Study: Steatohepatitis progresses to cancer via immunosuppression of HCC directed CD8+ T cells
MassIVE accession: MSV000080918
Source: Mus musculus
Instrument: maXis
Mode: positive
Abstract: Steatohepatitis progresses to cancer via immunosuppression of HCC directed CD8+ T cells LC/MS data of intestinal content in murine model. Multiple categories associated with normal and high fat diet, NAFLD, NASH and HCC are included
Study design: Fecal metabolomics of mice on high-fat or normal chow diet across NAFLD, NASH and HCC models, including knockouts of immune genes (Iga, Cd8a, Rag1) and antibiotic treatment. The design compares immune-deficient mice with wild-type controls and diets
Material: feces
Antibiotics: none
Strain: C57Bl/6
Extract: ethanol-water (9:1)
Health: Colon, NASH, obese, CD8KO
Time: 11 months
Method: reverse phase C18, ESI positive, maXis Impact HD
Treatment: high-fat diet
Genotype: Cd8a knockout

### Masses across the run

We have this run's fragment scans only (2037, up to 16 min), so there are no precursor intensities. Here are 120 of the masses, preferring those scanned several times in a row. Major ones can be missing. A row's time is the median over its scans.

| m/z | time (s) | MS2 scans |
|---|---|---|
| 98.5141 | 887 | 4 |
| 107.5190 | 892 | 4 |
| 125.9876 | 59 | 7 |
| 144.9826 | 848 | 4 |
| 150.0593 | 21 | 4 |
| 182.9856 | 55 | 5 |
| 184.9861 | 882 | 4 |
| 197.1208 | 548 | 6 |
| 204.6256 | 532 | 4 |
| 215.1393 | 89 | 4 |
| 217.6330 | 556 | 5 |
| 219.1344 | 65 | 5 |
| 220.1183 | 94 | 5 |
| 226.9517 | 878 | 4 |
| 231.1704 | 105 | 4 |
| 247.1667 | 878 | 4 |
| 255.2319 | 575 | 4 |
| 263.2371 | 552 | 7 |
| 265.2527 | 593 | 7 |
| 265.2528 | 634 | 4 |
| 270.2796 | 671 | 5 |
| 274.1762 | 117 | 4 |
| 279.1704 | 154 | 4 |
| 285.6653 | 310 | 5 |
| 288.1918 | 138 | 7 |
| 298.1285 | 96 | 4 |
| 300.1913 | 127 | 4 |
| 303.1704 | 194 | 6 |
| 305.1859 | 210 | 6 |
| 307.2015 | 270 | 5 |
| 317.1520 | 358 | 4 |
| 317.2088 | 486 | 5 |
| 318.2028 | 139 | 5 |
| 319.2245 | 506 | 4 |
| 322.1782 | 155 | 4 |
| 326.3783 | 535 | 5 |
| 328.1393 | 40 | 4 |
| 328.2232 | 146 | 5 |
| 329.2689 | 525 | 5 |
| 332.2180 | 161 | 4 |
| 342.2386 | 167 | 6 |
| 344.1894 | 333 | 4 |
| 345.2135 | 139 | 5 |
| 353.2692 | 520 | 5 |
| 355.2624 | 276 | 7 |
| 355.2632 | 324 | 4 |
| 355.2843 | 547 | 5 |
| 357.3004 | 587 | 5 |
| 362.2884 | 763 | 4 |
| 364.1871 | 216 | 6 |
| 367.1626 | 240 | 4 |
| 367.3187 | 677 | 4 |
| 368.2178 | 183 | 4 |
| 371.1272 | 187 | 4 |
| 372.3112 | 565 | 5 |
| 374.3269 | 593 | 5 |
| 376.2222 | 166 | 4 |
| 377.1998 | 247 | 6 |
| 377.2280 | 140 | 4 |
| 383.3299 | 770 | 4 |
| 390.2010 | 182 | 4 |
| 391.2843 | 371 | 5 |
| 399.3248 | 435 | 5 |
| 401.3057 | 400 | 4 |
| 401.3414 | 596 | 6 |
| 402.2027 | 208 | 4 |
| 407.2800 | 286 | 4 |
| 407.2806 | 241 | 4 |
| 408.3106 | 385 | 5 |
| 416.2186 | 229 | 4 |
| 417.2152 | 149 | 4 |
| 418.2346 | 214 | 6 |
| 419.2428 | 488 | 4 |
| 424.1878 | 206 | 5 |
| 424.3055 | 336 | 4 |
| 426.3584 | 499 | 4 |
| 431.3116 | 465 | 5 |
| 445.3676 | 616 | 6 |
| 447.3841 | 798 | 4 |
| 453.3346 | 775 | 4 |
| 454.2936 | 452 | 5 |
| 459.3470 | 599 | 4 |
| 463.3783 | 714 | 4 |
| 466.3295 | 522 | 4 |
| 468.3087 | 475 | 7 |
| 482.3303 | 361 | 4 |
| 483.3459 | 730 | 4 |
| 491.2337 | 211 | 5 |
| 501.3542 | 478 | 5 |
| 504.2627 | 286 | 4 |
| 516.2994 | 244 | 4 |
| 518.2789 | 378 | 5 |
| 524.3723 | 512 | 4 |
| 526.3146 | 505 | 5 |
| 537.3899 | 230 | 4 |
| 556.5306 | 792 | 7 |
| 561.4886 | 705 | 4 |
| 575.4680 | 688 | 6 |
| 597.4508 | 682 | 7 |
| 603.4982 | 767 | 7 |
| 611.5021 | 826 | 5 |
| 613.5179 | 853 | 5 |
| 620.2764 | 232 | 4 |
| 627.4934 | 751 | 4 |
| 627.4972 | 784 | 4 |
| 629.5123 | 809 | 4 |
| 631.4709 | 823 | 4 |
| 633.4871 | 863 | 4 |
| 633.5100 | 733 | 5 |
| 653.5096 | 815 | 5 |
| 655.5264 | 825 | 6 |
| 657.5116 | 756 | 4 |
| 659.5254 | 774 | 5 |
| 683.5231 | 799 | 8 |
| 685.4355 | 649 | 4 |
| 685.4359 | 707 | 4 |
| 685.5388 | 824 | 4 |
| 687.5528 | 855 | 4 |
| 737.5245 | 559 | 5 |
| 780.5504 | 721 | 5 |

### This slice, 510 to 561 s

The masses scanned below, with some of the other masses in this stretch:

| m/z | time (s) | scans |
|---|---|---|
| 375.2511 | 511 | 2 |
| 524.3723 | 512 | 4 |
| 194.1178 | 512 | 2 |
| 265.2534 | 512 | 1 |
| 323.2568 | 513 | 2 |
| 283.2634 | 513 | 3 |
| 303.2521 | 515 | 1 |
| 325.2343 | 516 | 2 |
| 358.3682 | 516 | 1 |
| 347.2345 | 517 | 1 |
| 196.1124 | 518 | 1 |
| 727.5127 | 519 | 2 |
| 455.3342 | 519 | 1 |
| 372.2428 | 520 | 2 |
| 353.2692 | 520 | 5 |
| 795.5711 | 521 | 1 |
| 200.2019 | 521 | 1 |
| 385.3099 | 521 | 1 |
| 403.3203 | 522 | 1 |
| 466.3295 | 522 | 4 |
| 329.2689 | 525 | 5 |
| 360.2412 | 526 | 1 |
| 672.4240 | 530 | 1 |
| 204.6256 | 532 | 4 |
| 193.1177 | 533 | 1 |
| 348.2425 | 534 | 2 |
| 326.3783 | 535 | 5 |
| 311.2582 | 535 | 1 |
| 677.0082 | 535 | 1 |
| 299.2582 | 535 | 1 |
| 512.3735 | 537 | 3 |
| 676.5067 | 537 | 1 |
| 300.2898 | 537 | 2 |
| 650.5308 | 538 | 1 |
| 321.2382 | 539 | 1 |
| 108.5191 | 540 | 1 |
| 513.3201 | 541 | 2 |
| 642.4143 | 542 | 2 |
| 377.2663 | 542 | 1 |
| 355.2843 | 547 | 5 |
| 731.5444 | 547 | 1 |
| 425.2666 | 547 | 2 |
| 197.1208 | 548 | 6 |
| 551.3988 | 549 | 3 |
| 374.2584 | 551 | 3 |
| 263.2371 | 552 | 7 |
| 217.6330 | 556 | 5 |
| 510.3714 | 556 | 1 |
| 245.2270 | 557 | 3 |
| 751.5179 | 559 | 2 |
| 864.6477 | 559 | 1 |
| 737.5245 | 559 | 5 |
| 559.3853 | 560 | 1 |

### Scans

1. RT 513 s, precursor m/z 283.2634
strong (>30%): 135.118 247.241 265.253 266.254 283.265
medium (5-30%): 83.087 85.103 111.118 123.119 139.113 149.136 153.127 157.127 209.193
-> Ion formula C18H35O2+; adduct and structure open. A better scan would help confirm this.

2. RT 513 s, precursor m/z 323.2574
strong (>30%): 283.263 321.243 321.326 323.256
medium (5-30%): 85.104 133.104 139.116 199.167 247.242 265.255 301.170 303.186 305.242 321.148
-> Unassigned.

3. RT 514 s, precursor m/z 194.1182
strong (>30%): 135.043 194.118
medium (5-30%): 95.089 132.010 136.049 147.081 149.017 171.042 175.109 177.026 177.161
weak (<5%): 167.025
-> Best ion formula, uncertain: C11H16NO2+.

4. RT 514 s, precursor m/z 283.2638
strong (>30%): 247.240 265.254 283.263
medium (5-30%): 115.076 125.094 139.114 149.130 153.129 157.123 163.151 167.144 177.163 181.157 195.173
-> Ion C18H35O2+, likely [M+H]+ of C18H34O2; structure open. A better scan would help confirm this.
Peaks:
- 115.076: C6H11O2+ (C12H24 lost)
- 153.129: C10H17O+ (C8H18O lost)
- 157.123: C9H17O2+ (C9H18 lost)
- 167.144: C11H19O+ (C7H16O lost)
- 265.254: C18H33O+ (H2O lost)
- 283.263: C18H35O2+ (precursor)

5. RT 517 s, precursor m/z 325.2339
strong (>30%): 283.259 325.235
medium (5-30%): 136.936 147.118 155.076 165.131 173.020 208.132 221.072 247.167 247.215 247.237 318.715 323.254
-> Best ion formula, uncertain: C17H34NaO4+. Another ion of the same compound would help confirm this. Much of the strong signal is not assigned to this ion.

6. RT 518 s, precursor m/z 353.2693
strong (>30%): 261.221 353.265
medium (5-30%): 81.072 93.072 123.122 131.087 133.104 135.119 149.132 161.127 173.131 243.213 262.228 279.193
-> A weak lead: MG 18:3, C21H36O4, [M+H]+.
Peaks:
- 131.087: C10H11+
- 243.213: C18H27+
- 261.221: C18H29O+ (C3H8O3 lost)

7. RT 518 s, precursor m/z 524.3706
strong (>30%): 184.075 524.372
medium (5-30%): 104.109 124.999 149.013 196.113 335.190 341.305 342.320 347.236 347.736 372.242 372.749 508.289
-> lysophosphatidylcholine; LPC 18:0; C26H54NO7P; [M+H]+.
Peaks:
- 184.075: C5H15NO4P+
- 196.113: C14H14N+
- 341.305: C21H41O3+ (C5H14NO4P lost)
- 347.236: C18H36O4P+ (C8H19NO3 lost)
- 524.372: C26H55NO7P+ (precursor)

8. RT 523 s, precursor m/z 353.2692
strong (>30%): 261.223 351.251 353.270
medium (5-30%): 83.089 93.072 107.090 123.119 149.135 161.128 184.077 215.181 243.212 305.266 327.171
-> Best ion formula, uncertain: C21H37O4+.

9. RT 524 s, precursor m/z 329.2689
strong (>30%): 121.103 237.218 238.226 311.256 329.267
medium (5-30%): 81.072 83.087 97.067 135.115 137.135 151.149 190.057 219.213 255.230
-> Ion formula C19H37O4+; adduct and structure open. Much of the strong signal is not assigned to this ion.

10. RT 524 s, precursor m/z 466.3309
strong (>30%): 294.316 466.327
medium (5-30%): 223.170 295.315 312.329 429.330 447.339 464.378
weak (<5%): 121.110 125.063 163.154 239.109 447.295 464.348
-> Ranked ion formulas (unconfirmed): C30H44NO3+, score 0.20; C23H49NO6P+, score 0.11. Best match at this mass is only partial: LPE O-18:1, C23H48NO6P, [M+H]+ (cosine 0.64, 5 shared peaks).

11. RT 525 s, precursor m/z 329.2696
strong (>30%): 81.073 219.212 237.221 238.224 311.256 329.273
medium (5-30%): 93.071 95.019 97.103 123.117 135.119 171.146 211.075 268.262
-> Ion formula C19H37O4+; adduct and structure open. Much of the strong signal is not assigned to this ion.

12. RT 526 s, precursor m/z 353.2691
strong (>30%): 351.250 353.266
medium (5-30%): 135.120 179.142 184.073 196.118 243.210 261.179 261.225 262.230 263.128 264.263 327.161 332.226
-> Ion formula C21H37O4+; adduct and structure open. A better scan would help confirm this.

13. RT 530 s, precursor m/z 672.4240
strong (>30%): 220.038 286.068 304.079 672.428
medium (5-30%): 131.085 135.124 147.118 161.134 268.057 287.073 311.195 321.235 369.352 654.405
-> Small ions: 147.118 C11H15+, 131.085 C10H11+.

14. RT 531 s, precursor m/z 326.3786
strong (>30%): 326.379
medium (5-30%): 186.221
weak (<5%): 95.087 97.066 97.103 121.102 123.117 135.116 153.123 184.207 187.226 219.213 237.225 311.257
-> Ion formula C22H48N+; adduct and structure open. A better scan would help confirm this.

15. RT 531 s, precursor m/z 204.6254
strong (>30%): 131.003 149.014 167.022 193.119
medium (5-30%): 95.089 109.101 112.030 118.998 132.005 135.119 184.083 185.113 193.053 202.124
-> Unknown.

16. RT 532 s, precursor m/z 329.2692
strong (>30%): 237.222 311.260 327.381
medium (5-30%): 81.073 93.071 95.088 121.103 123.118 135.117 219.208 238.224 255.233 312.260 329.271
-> Ion formula C19H37O4+; adduct and structure open. A better scan would help confirm this. Much of the strong signal is not assigned to this ion.

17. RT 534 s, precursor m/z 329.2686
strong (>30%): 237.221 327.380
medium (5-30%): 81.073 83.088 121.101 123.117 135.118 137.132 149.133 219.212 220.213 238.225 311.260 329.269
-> Ion formula C19H37O4+; adduct and structure open. A better scan would help confirm this.
Peaks:
- 121.101: C9H13+
- 123.117: C9H15+
- 135.118: C10H15+
- 137.132: C10H17+ (C9H20O4 lost)
- 149.133: C11H17+
- 219.212: C16H27+
- 237.221: C16H29O+ (C3H8O3 lost)
- 311.260: C19H35O3+ (H2O lost)
- 329.269: C19H37O4+ (precursor)

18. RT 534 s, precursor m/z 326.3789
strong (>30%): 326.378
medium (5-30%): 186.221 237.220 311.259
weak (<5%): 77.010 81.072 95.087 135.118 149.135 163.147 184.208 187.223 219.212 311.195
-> Ion formula C22H48N+; adduct and structure open. A better scan would help confirm this.

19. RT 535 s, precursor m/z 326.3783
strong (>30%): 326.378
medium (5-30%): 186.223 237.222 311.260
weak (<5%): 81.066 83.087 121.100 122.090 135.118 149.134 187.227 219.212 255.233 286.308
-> [M]+ of C22H48N; a weak lead is Didecyl-dimethylammonium, CCCCCCCCCC[N+](C)(C)CCCCCCCCCC or something close to it.

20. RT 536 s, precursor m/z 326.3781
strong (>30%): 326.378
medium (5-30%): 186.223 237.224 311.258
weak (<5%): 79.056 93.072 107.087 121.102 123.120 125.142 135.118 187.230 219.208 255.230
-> Ion formula C22H48N+; adduct and structure open. A better scan would help confirm this.

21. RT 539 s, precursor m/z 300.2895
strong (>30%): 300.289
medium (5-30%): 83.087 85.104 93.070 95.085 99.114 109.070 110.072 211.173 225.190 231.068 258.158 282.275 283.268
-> Ion formula C18H38NO2+; adduct and structure open.

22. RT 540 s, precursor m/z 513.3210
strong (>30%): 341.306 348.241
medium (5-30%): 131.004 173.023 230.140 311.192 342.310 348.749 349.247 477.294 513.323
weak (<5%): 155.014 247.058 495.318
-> A weak lead: LPG 18:0, C24H49O9P, [M+H]+. A better scan would help confirm this.
Peaks:
- 247.058: C6H16O8P+
- 341.306: C21H41O3+ (C3H9O6P lost)
- 513.323: C24H50O9P+ (precursor)

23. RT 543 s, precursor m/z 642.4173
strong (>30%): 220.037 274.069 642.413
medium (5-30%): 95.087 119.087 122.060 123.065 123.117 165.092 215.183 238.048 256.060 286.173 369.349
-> Small ions: 123.117 C9H15+, 119.087 C9H11+, 95.087 C7H11+.

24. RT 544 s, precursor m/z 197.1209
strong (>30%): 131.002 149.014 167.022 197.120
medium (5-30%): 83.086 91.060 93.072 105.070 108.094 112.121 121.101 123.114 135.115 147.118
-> Small ions: 121.101 C9H13+.

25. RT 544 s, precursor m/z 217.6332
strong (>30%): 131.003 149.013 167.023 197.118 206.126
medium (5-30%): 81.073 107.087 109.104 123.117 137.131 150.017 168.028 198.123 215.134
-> No confident match or formula.

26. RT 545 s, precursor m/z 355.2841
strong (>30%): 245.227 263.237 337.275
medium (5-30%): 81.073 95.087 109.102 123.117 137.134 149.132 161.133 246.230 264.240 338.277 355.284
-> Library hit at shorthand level: MG 18:2 | C21H38O4 | [M+H]+. The chain is known only by its carbons and double bonds.
Peaks:
- 95.087: C7H11+
- 109.102: C8H13+
- 123.117: C9H15+
- 137.134: C10H17+
- 161.133: C12H17+
- 245.227: C18H29+
- 263.237: C18H31O+ (C3H8O3 lost)
- 337.275: C21H37O3+ (H2O lost)
- 355.284: C21H39O4+ (precursor)

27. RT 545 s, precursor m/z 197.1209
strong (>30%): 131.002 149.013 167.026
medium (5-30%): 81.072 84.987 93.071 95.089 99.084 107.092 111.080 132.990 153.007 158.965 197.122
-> Unassigned.

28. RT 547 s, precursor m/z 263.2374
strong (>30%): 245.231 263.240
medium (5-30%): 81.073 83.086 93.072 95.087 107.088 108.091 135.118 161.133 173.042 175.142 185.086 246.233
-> Ion formula C18H31O+; adduct and structure open. Possibly formed in the source.

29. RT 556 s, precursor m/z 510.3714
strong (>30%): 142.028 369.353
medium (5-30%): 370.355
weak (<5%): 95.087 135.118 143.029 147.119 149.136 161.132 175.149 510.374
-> [M+H]+ of C29H52NO4P; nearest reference C1(C(C)CCCC(C)C)CCC2C3CC=C4CC(OP(=O)(O)OCCN)CCC4(C)C3CCC12C, or a close isomer.
Peaks:
- 95.087: C7H11+
- 135.118: C10H15+
- 142.028: C2H9NO4P+
- 175.149: C13H19+
- 369.353: C27H45+ (C2H8NO4P lost)
- 510.374: C29H53NO4P+ (precursor)

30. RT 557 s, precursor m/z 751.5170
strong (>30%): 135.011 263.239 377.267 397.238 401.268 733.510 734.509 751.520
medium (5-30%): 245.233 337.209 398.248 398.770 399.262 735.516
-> Mass differences fit H2O to 733.510.

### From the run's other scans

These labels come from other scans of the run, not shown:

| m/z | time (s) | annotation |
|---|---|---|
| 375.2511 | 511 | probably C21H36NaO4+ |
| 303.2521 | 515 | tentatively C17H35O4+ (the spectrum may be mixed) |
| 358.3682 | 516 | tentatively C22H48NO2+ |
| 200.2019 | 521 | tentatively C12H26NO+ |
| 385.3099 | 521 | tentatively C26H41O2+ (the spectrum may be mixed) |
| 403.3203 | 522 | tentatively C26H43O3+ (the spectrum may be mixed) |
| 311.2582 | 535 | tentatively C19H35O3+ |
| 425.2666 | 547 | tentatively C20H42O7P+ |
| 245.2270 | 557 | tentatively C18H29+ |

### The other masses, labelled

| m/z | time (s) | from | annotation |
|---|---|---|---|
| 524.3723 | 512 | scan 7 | LPC 18:0, C26H54NO7P [M+H]+ |
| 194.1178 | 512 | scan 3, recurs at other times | tentatively C11H16NO2+ (perhaps background, or a peak's tail) |
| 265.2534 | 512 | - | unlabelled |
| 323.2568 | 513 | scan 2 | unlabelled |
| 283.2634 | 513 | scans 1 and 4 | probably C18H34O2 [M+H]+ |
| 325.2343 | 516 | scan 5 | tentatively C17H34NaO4+ (the spectrum may be mixed) |
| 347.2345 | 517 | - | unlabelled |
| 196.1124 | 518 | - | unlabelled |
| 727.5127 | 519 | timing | probably [2M+Na]+ of the molecule that gives 353.2692 (tentatively MG 18:3) |
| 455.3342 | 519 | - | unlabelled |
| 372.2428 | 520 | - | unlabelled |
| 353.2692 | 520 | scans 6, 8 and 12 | tentatively MG 18:3, C21H36O4 [M+H]+ |
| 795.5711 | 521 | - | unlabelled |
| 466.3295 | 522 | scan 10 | unlabelled |
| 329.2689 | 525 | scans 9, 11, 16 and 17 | probably C19H37O4+ (the spectrum may be mixed) |
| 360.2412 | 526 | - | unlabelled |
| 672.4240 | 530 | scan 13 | unlabelled |
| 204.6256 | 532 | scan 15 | unlabelled |
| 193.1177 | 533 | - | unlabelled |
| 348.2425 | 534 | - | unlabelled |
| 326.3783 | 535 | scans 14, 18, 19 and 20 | tentatively Didecyl-dimethylammonium or an isomer, C22H48N [M]+, usually a lab contaminant |
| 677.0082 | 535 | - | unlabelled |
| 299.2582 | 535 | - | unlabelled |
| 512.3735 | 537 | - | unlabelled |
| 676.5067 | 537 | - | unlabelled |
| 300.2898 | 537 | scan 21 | probably C18H38NO2+ |
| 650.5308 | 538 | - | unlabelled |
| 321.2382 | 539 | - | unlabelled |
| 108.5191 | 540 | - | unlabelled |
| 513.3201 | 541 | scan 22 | tentatively LPG 18:0, C24H49O9P [M+H]+ |
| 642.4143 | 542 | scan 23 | unlabelled |
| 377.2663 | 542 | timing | probably [M+Na]+ of the molecule that gives 355.2843 (putatively MG 18:2) |
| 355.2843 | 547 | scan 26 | putatively MG 18:2, C21H38O4 [M+H]+ |
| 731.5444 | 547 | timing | probably [2M+Na]+ of the molecule that gives 355.2843 (putatively MG 18:2) |
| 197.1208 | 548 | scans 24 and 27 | unlabelled |
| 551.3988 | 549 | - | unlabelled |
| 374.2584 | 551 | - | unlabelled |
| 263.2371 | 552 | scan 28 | probably C18H31O+ |
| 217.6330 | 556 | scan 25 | unlabelled |
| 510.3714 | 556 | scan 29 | tentatively CC(C)CCCC(C)C1CCC2C3CC=C4CC(OP(=O)(O)OCCN)CCC4(C)C3CCC12C or an isomer, C29H52NO4P [M+H]+ |
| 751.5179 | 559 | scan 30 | unlabelled |
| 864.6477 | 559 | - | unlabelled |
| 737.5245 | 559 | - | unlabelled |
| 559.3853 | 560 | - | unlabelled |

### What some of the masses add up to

- At 520 s, 2 masses probably come from one molecule, tentatively MG 18:3 (C21H36O4): 353.2692 [M+H]+ and 727.5127 [2M+Na]+.
- At 547 s, 3 masses probably come from one molecule, putatively MG 18:2 (C21H38O4): 355.2843 [M+H]+, 377.2663 [M+Na]+ and 731.5444 [2M+Na]+.